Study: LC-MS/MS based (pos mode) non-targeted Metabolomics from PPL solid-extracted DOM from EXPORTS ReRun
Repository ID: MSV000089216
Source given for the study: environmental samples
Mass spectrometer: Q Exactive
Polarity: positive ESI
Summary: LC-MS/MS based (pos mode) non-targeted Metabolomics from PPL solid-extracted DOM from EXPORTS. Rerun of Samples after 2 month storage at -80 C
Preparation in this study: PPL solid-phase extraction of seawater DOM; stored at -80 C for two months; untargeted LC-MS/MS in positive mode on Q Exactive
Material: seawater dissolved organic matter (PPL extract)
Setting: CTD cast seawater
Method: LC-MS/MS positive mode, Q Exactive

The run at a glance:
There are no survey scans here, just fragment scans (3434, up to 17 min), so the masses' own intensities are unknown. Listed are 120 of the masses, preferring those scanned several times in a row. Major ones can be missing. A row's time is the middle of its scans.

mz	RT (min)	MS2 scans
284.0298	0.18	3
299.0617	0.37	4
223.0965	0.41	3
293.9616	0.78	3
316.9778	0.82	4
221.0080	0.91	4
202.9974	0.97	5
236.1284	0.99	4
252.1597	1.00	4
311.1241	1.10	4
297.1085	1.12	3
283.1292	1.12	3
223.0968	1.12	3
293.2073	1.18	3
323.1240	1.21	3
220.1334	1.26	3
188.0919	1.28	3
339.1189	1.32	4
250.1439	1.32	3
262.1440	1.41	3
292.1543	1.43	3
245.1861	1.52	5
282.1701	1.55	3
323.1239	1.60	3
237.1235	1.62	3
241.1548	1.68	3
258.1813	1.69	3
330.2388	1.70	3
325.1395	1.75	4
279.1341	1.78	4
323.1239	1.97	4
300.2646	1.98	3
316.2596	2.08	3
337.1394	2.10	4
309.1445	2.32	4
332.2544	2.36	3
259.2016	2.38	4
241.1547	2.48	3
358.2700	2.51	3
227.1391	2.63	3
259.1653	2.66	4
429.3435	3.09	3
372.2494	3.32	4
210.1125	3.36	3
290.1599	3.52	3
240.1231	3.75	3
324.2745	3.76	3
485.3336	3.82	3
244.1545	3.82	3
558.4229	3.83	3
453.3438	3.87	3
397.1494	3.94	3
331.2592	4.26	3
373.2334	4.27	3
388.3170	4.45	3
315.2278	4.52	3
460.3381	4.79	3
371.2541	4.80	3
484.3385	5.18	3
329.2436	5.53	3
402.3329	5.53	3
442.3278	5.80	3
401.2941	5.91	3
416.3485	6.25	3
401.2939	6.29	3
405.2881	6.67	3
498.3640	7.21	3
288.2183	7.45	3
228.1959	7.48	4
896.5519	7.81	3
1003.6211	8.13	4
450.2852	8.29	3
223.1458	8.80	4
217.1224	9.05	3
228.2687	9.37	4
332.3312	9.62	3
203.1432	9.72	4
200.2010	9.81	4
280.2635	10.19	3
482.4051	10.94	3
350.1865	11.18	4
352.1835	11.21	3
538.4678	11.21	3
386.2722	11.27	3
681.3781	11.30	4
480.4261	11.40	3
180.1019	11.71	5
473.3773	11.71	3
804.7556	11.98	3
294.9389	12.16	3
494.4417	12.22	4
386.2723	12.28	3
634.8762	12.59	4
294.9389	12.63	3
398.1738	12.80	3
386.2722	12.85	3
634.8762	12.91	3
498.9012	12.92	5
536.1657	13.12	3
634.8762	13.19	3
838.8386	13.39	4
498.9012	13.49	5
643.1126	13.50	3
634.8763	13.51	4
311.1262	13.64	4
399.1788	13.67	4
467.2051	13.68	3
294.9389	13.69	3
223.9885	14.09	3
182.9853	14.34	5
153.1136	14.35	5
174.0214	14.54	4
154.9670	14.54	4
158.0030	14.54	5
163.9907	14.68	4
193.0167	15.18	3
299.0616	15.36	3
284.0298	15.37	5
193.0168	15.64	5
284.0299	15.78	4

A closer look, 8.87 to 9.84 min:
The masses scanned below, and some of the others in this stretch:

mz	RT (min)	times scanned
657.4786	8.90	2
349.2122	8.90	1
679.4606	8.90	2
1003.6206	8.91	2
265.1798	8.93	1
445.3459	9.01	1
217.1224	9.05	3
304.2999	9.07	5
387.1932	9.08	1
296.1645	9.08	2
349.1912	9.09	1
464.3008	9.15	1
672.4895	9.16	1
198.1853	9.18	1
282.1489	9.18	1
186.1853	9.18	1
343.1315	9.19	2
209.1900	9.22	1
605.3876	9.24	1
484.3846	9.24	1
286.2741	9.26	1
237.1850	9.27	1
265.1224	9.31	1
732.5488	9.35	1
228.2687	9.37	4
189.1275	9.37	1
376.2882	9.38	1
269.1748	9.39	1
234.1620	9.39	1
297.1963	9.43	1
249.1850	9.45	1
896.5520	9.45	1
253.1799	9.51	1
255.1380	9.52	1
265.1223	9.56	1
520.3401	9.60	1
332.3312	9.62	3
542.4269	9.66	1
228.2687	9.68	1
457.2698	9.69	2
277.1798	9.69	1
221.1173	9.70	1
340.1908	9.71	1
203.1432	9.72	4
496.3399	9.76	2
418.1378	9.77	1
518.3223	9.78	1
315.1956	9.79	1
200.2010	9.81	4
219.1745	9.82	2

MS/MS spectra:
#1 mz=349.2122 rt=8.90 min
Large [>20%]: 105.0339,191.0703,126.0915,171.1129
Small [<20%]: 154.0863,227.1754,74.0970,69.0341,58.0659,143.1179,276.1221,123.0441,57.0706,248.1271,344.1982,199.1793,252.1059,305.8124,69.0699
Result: Likely formula C19H28N2O4 ([M+H]+, ion C19H29N2O4+). Estimated probability 0.96.
Fragment ions: 227.1754 = C12H23N2O2+ loss of C7H6O2 | 191.0703 = C11H11O3+ loss of C8H18N2O | 171.1129 = C8H15N2O2+ loss of C11H14O2 | 154.0863 = C8H12NO2+ loss of C11H17NO2 | 143.1179 = C7H15N2O+ | 126.0915 = C7H12NO+ | 123.0441 = C7H7O2+ | 105.0339 = C7H5O+ | 74.0970 = C4H12N+ | 69.0341 = C4H5O+ | 58.0659 = C3H8N+

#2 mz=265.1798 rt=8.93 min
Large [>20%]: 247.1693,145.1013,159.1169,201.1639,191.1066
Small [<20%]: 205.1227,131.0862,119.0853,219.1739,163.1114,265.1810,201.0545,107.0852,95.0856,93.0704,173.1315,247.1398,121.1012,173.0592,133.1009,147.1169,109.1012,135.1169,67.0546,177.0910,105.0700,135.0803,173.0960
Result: Likely formula C16H24O3 ([M+H]+, ion C16H25O3+). Estimated probability 0.89.
Fragment ions: 265.1810 = C16H25O3+ (precursor) | 247.1693 = C16H23O2+ loss of H2O | 205.1227 = C13H17O2+ loss of C3H8O | 201.1639 = C15H21+ loss of CH2O2 + H2O | 191.1066 = C12H15O2+ loss of C4H10O | 163.1114 = C11H15O+ loss of C5H10O2 | 159.1169 = C12H15+ loss of C4H10O3 | 147.1169 = C11H15+ loss of C5H10O3 | 145.1013 = C11H13+ loss of C5H12O3 | 135.1169 = C10H15+ loss of C6H10O3 | 133.1009 = C10H13+ loss of C6H12O3 | 131.0862 = C10H11+ loss of C6H14O3 | 121.1012 = C9H13+ loss of C7H12O3 | 119.0853 = C9H11+ loss of C7H14O3 | 109.1012 = C8H13+ loss of C8H12O3 | 107.0852 = C8H11+ loss of C8H14O3 | 95.0856 = C7H11+ loss of C9H14O3 | 93.0704 = C7H9+ loss of C9H16O3

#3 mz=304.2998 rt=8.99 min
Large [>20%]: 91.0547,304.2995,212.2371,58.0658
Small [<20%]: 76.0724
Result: [M]+ of C21H38N: Benzododecinium, CCCCCCCCCCCC[N+](C)(C)Cc1ccccc1, or an isomer much like it. Estimated probability 0.97. Likely class: Benzene and substituted derivatives.
Fragment ions: 304.2995 = C21H38N+ (precursor) | 212.2371 = C14H30N+ loss of C7H8 | 91.0547 = C7H7+ | 58.0658 = C3H8N+

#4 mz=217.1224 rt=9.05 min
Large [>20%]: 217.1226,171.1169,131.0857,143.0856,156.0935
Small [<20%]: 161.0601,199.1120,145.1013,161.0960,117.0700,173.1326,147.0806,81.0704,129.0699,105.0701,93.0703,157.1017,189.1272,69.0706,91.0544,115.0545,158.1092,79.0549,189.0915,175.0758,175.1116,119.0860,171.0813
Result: Composition C14H17O2+; not identified further. Estimated probability 1.00.
Fragment ions: 217.1226 = C14H17O2+ (precursor) | 199.1120 = C14H15O+ loss of H2O | 189.1272 = C13H17O+ loss of CO | 189.0915 = C12H13O2+ loss of C2H4 | 175.1116 = C12H15O+ loss of C2H2O | 175.0758 = C11H11O2+ loss of C3H6 | 173.1326 = C13H17+ loss of CO2 | 171.1169 = C13H15+ loss of CH2O2 | 171.0813 = C12H11O+ loss of C2H6O | 161.0960 = C11H13O+ loss of C3H4O | 161.0601 = C10H9O2+ loss of C4H8 | 157.1017 = C12H13+ loss of C2H4O2 | 156.0935 = C12H12+• | 147.0806 = C10H11O+ loss of C4H6O | 145.1013 = C11H13+ loss of C3H4O2 | 143.0856 = C11H11+ loss of C3H6O2 | 131.0857 = C10H11+ loss of C4H6O2 | 129.0699 = C10H9+ loss of C4H8O2 | 119.0860 = C9H11+ loss of C5H6O2 | 117.0700 = C9H9+ loss of C5H8O2 | 115.0545 = C9H7+ loss of C5H10O2 | 105.0701 = C8H9+ loss of C6H8O2 | 93.0703 = C7H9+ loss of C7H8O2 | 91.0544 = C7H7+ loss of C7H10O2 | 81.0704 = C6H9+ loss of C8H8O2 | 79.0549 = C6H7+ loss of C8H10O2 | 69.0706 = C5H9+ loss of C9H8O2

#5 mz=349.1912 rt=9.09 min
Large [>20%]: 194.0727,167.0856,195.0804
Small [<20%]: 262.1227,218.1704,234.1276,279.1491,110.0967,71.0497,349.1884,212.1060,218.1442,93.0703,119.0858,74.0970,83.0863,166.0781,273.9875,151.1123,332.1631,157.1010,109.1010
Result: Composition C22H25N2O2+; not identified further. Estimated probability 0.98.
Fragment ions: 349.1884 = C22H25N2O2+ (precursor) | 279.1491 = C18H19N2O+ loss of C4H6O | 262.1227 = C18H16NO+ loss of C4H9NO | 234.1276 = C17H16N+ loss of C5H9NO2 | 195.0804 = C14H11O+ loss of C8H14N2O | 194.0727 = C14H10O+• | 167.0856 = C13H11+ loss of C9H14N2O2 | 110.0967 = C7H12N+ | 71.0497 = C4H7O+

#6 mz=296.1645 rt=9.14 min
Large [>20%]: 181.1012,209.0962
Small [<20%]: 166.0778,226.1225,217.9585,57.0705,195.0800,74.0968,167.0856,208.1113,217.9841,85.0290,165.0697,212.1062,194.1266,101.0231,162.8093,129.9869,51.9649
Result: Composition C19H22NO2+; not identified further. Estimated probability 1.00.
Fragment ions: 226.1225 = C15H16NO+ loss of C4H6O | 209.0962 = C15H13O+ loss of C4H9NO | 181.1012 = C14H13+ loss of C5H9NO2 | 167.0856 = C13H11+ loss of C6H11NO2 | 166.0778 = C13H10+• | 74.0968 = C4H12N+ | 57.0705 = C4H9+

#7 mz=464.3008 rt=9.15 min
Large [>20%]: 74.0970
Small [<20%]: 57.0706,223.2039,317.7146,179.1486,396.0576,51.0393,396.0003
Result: Composition C26H42NO6+; not identified further. Estimated probability 0.96.
Fragment ions: 57.0706 = C4H9+

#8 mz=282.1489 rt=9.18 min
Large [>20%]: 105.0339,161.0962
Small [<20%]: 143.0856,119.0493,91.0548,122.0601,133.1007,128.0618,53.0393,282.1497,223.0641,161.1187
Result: Composition C18H20NO2+; not identified further. Estimated probability 1.00.
Fragment ions: 282.1497 = C18H20NO2+ (precursor) | 161.0962 = C11H13O+ loss of C7H7NO | 143.0856 = C11H11+ loss of C7H9NO2 | 119.0493 = C8H7O+ loss of C10H13NO | 105.0339 = C7H5O+ loss of C11H15NO | 91.0548 = C7H7+ loss of C11H13NO2

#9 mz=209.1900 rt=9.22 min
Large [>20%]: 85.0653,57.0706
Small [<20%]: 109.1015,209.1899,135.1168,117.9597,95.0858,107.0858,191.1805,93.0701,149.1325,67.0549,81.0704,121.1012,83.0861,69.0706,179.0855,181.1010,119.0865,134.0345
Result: Composition C14H25O+; not identified further. Estimated probability 1.00.
Structure candidates for C14H24O [M+H]+, most likely first: 7,11-dimethyldodeca-6,10-dien-5-one, CCCCC(=O)C=C(C)CCC=C(C)C, p=21% | 2,6,10-trimethylundeca-5,9-dien-4-one, CC(C)=CCCC(C)=CC(=O)CC(C)C, p=3% | none of these, p=76%
Fragment ions: 209.1899 = C14H25O+ (precursor) | 191.1805 = C14H23+ loss of H2O | 149.1325 = C11H17+ loss of C3H8O | 135.1168 = C10H15+ loss of C4H10O | 121.1012 = C9H13+ loss of C5H12O | 109.1015 = C8H13+ loss of C6H12O | 107.0858 = C8H11+ loss of C6H14O | 95.0858 = C7H11+ loss of C7H14O | 93.0701 = C7H9+ loss of C7H16O | 85.0653 = C5H9O+ loss of C9H16 | 83.0861 = C6H11+ loss of C8H14O | 81.0704 = C6H9+ loss of C8H16O | 69.0706 = C5H9+ loss of C9H16O | 67.0549 = C5H7+ loss of C9H18O | 57.0706 = C4H9+ loss of C10H16O

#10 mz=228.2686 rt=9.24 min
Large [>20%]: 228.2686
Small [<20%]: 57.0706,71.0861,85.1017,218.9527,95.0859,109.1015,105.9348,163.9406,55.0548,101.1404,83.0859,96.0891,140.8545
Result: Composition C15H34N+; not identified further. Estimated probability 1.00. Likely class: Organonitrogen compounds.
Fragment ions: 228.2686 = C15H34N+ (precursor) | 85.1017 = C6H13+ loss of C9H21N | 83.0859 = C6H11+ | 71.0861 = C5H11+ loss of C10H23N | 57.0706 = C4H9+ loss of C11H25N | 55.0548 = C4H7+

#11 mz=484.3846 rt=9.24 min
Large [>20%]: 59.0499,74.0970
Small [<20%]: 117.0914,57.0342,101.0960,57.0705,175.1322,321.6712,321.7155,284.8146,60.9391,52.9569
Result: Ion formula probably C24H54NO8+. The call may need more than this one scan. Estimated probability 0.62.
Fragment ions: 117.0914 = C6H13O2+ | 101.0960 = C6H13O+ | 59.0499 = C3H7O+ | 57.0342 = C3H5O+

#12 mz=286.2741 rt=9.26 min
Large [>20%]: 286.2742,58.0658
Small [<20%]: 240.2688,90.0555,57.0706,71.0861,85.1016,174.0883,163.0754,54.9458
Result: Likely formula C17H35NO2 ([M+H]+, ion C17H36NO2+). Estimated probability 0.98. Likely class: Carboxylic acids and derivatives.
Fragment ions: 286.2742 = C17H36NO2+ (precursor) | 240.2688 = C16H34N+ loss of CH2O2 | 90.0555 = C3H8NO2+ loss of C14H28 | 85.1016 = C6H13+ | 71.0861 = C5H11+ | 58.0658 = C3H8N+ | 57.0706 = C4H9+

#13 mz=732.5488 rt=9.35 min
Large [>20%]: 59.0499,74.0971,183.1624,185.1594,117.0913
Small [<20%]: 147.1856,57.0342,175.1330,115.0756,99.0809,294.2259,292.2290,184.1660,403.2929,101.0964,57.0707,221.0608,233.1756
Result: Composition C36H78NO13+; not identified further. Estimated probability 0.96. Likely class: Organooxygen compounds.
Fragment ions: 175.1330 = C9H19O3+ | 117.0913 = C6H13O2+ | 59.0499 = C3H7O+ | 57.0342 = C3H5O+

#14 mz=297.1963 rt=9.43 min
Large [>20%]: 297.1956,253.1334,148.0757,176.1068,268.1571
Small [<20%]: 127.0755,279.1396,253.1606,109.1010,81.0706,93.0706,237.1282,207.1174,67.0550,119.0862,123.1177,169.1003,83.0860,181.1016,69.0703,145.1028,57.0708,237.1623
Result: Likely formula C19H24N2O ([M+H]+, ion C19H25N2O+). Estimated probability 0.94. Likely class: Benzene and substituted derivatives.
Fragment ions: 297.1956 = C19H25N2O+ (precursor) | 268.1571 = C17H20N2O+• | 253.1334 = C16H17N2O+ loss of C3H8 | 237.1282 = C17H17O+ loss of C2H8N2 | 207.1174 = C16H15+ loss of C3H10N2O | 181.1016 = C14H13+ loss of C5H12N2O | 176.1068 = C11H14NO+ loss of C8H11N | 148.0757 = C9H10NO+ loss of C10H15N | 123.1177 = C9H15+ loss of C10H10N2O | 119.0862 = C9H11+ loss of C10H14N2O | 109.1010 = C8H13+ loss of C11H12N2O | 93.0706 = C7H9+ | 83.0860 = C6H11+ | 81.0706 = C6H9+ | 69.0703 = C5H9+ | 67.0550 = C5H7+ | 57.0708 = C4H9+

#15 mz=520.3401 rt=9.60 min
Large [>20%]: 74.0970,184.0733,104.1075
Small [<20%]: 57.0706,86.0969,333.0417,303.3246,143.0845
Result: lysophosphatidylcholine; LPC 18:2; C26H50NO7P; [M+H]+.
Fragment ions: 184.0733 = C5H15NO4P+ | 104.1075 = C5H14NO+ | 86.0969 = C5H12N+ | 74.0970 = C4H12N+ | 57.0706 = C4H9+

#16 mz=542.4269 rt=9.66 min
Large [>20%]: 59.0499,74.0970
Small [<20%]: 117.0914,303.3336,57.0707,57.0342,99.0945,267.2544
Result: Fragments with one fitting formula: 117.0914 C6H13O2+, 74.0970 C4H12N+.

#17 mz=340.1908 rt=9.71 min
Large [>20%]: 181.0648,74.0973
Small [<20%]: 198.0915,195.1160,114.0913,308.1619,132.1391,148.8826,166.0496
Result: Composition C21H26NO3+; not identified further. Estimated probability 1.00.
Fragment ions: 198.0915 = C13H12NO+ loss of C8H14O2 | 181.0648 = C13H9O+ loss of C8H17NO2 | 166.0496 = C8H8NO3+ loss of C13H18 | 132.1391 = C7H18NO+ | 114.0913 = C6H12NO+ | 74.0973 = C4H12N+

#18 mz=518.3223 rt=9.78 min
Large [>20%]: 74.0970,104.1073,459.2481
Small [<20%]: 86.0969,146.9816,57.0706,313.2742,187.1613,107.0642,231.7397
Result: Tentatively the lipid LPC 16:0 (C24H50NO7P, [M+Na]+). Estimated probability 0.68.
Fragment ions: 459.2481 = C21H41NaO7P+ loss of C3H9N | 313.2742 = C19H37O3+ | 146.9816 = C2H5NaO4P+ | 104.1073 = C5H14NO+ | 86.0969 = C5H12N+ | 74.0970 = C4H12N+ | 57.0706 = C4H9+

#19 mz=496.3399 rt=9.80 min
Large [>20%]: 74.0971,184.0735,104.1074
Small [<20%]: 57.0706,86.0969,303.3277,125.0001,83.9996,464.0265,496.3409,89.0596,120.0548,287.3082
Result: Appears at about the same time as scan 18, and together they fit one molecule, C24H50NO7P, as [M+Na]+ there and [M+H]+ here. [M+H]+ of LPC 16:0, C24H50NO7P (rule-based lipid annotation).
Fragment ions: 496.3409 = C24H51NO7P+ (precursor) | 184.0735 = C5H15NO4P+ | 125.0001 = C2H6O4P+ | 104.1074 = C5H14NO+ | 86.0969 = C5H12N+ | 74.0971 = C4H12N+ | 57.0706 = C4H9+

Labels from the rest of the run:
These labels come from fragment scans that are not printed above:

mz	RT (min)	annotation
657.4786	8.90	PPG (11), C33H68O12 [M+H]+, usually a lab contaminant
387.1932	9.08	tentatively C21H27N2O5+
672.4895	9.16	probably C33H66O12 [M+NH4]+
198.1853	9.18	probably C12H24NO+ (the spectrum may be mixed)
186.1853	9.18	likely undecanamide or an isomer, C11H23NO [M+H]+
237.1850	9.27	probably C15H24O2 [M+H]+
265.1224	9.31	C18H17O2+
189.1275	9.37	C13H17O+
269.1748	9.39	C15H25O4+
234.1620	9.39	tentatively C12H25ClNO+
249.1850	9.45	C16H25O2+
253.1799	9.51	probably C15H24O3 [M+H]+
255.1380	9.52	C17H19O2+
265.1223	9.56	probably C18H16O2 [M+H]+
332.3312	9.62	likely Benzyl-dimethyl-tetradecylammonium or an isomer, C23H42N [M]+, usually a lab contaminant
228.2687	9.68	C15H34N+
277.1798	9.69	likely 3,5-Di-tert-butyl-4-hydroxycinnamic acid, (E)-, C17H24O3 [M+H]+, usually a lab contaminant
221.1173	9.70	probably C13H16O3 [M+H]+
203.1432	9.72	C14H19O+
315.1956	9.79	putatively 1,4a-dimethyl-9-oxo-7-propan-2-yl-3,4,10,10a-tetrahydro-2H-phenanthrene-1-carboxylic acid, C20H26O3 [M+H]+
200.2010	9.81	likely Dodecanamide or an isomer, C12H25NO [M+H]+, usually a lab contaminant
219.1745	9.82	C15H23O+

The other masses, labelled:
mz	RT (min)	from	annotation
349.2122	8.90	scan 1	probably C19H28N2O4 [M+H]+
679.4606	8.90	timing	probably [M+Na]+ of the molecule that gives 657.4786 (PPG (11)), usually a lab contaminant
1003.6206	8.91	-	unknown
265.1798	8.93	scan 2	probably C16H24O3 [M+H]+
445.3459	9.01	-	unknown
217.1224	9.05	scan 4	C14H17O2+
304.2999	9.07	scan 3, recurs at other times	Benzododecinium or an isomer, C21H38N [M]+, usually a lab contaminant (perhaps background, or a peak's tail)
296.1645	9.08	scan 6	C19H22NO2+
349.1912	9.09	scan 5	C22H25N2O2+
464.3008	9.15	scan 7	C26H42NO6+
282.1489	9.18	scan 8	C18H20NO2+
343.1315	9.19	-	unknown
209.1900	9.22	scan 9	C14H25O+
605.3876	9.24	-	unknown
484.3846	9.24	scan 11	tentatively C24H54NO8+
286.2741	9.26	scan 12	probably C17H35NO2 [M+H]+
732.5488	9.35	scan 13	C36H78NO13+
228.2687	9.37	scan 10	C15H34N+
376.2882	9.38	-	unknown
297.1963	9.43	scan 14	probably C19H24N2O [M+H]+
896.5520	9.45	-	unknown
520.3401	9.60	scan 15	LPC 18:2, C26H50NO7P [M+H]+
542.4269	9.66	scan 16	unknown
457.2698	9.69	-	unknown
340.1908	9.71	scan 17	C21H26NO3+
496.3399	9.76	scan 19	LPC 16:0, C24H50NO7P [M+H]+
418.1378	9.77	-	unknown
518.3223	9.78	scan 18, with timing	probably [M+Na]+ of the molecule that gives 496.3399 (LPC 16:0)

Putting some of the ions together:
- At 8.90 min, 2 masses probably come from one molecule, PPG (11) (C33H68O12), usually a lab contaminant: 657.4786 [M+H]+ and 679.4606 [M+Na]+.
- At 9.76 min, 2 masses probably come from one molecule, LPC 16:0 (C24H50NO7P): 496.3399 [M+H]+ and 518.3223 [M+Na]+.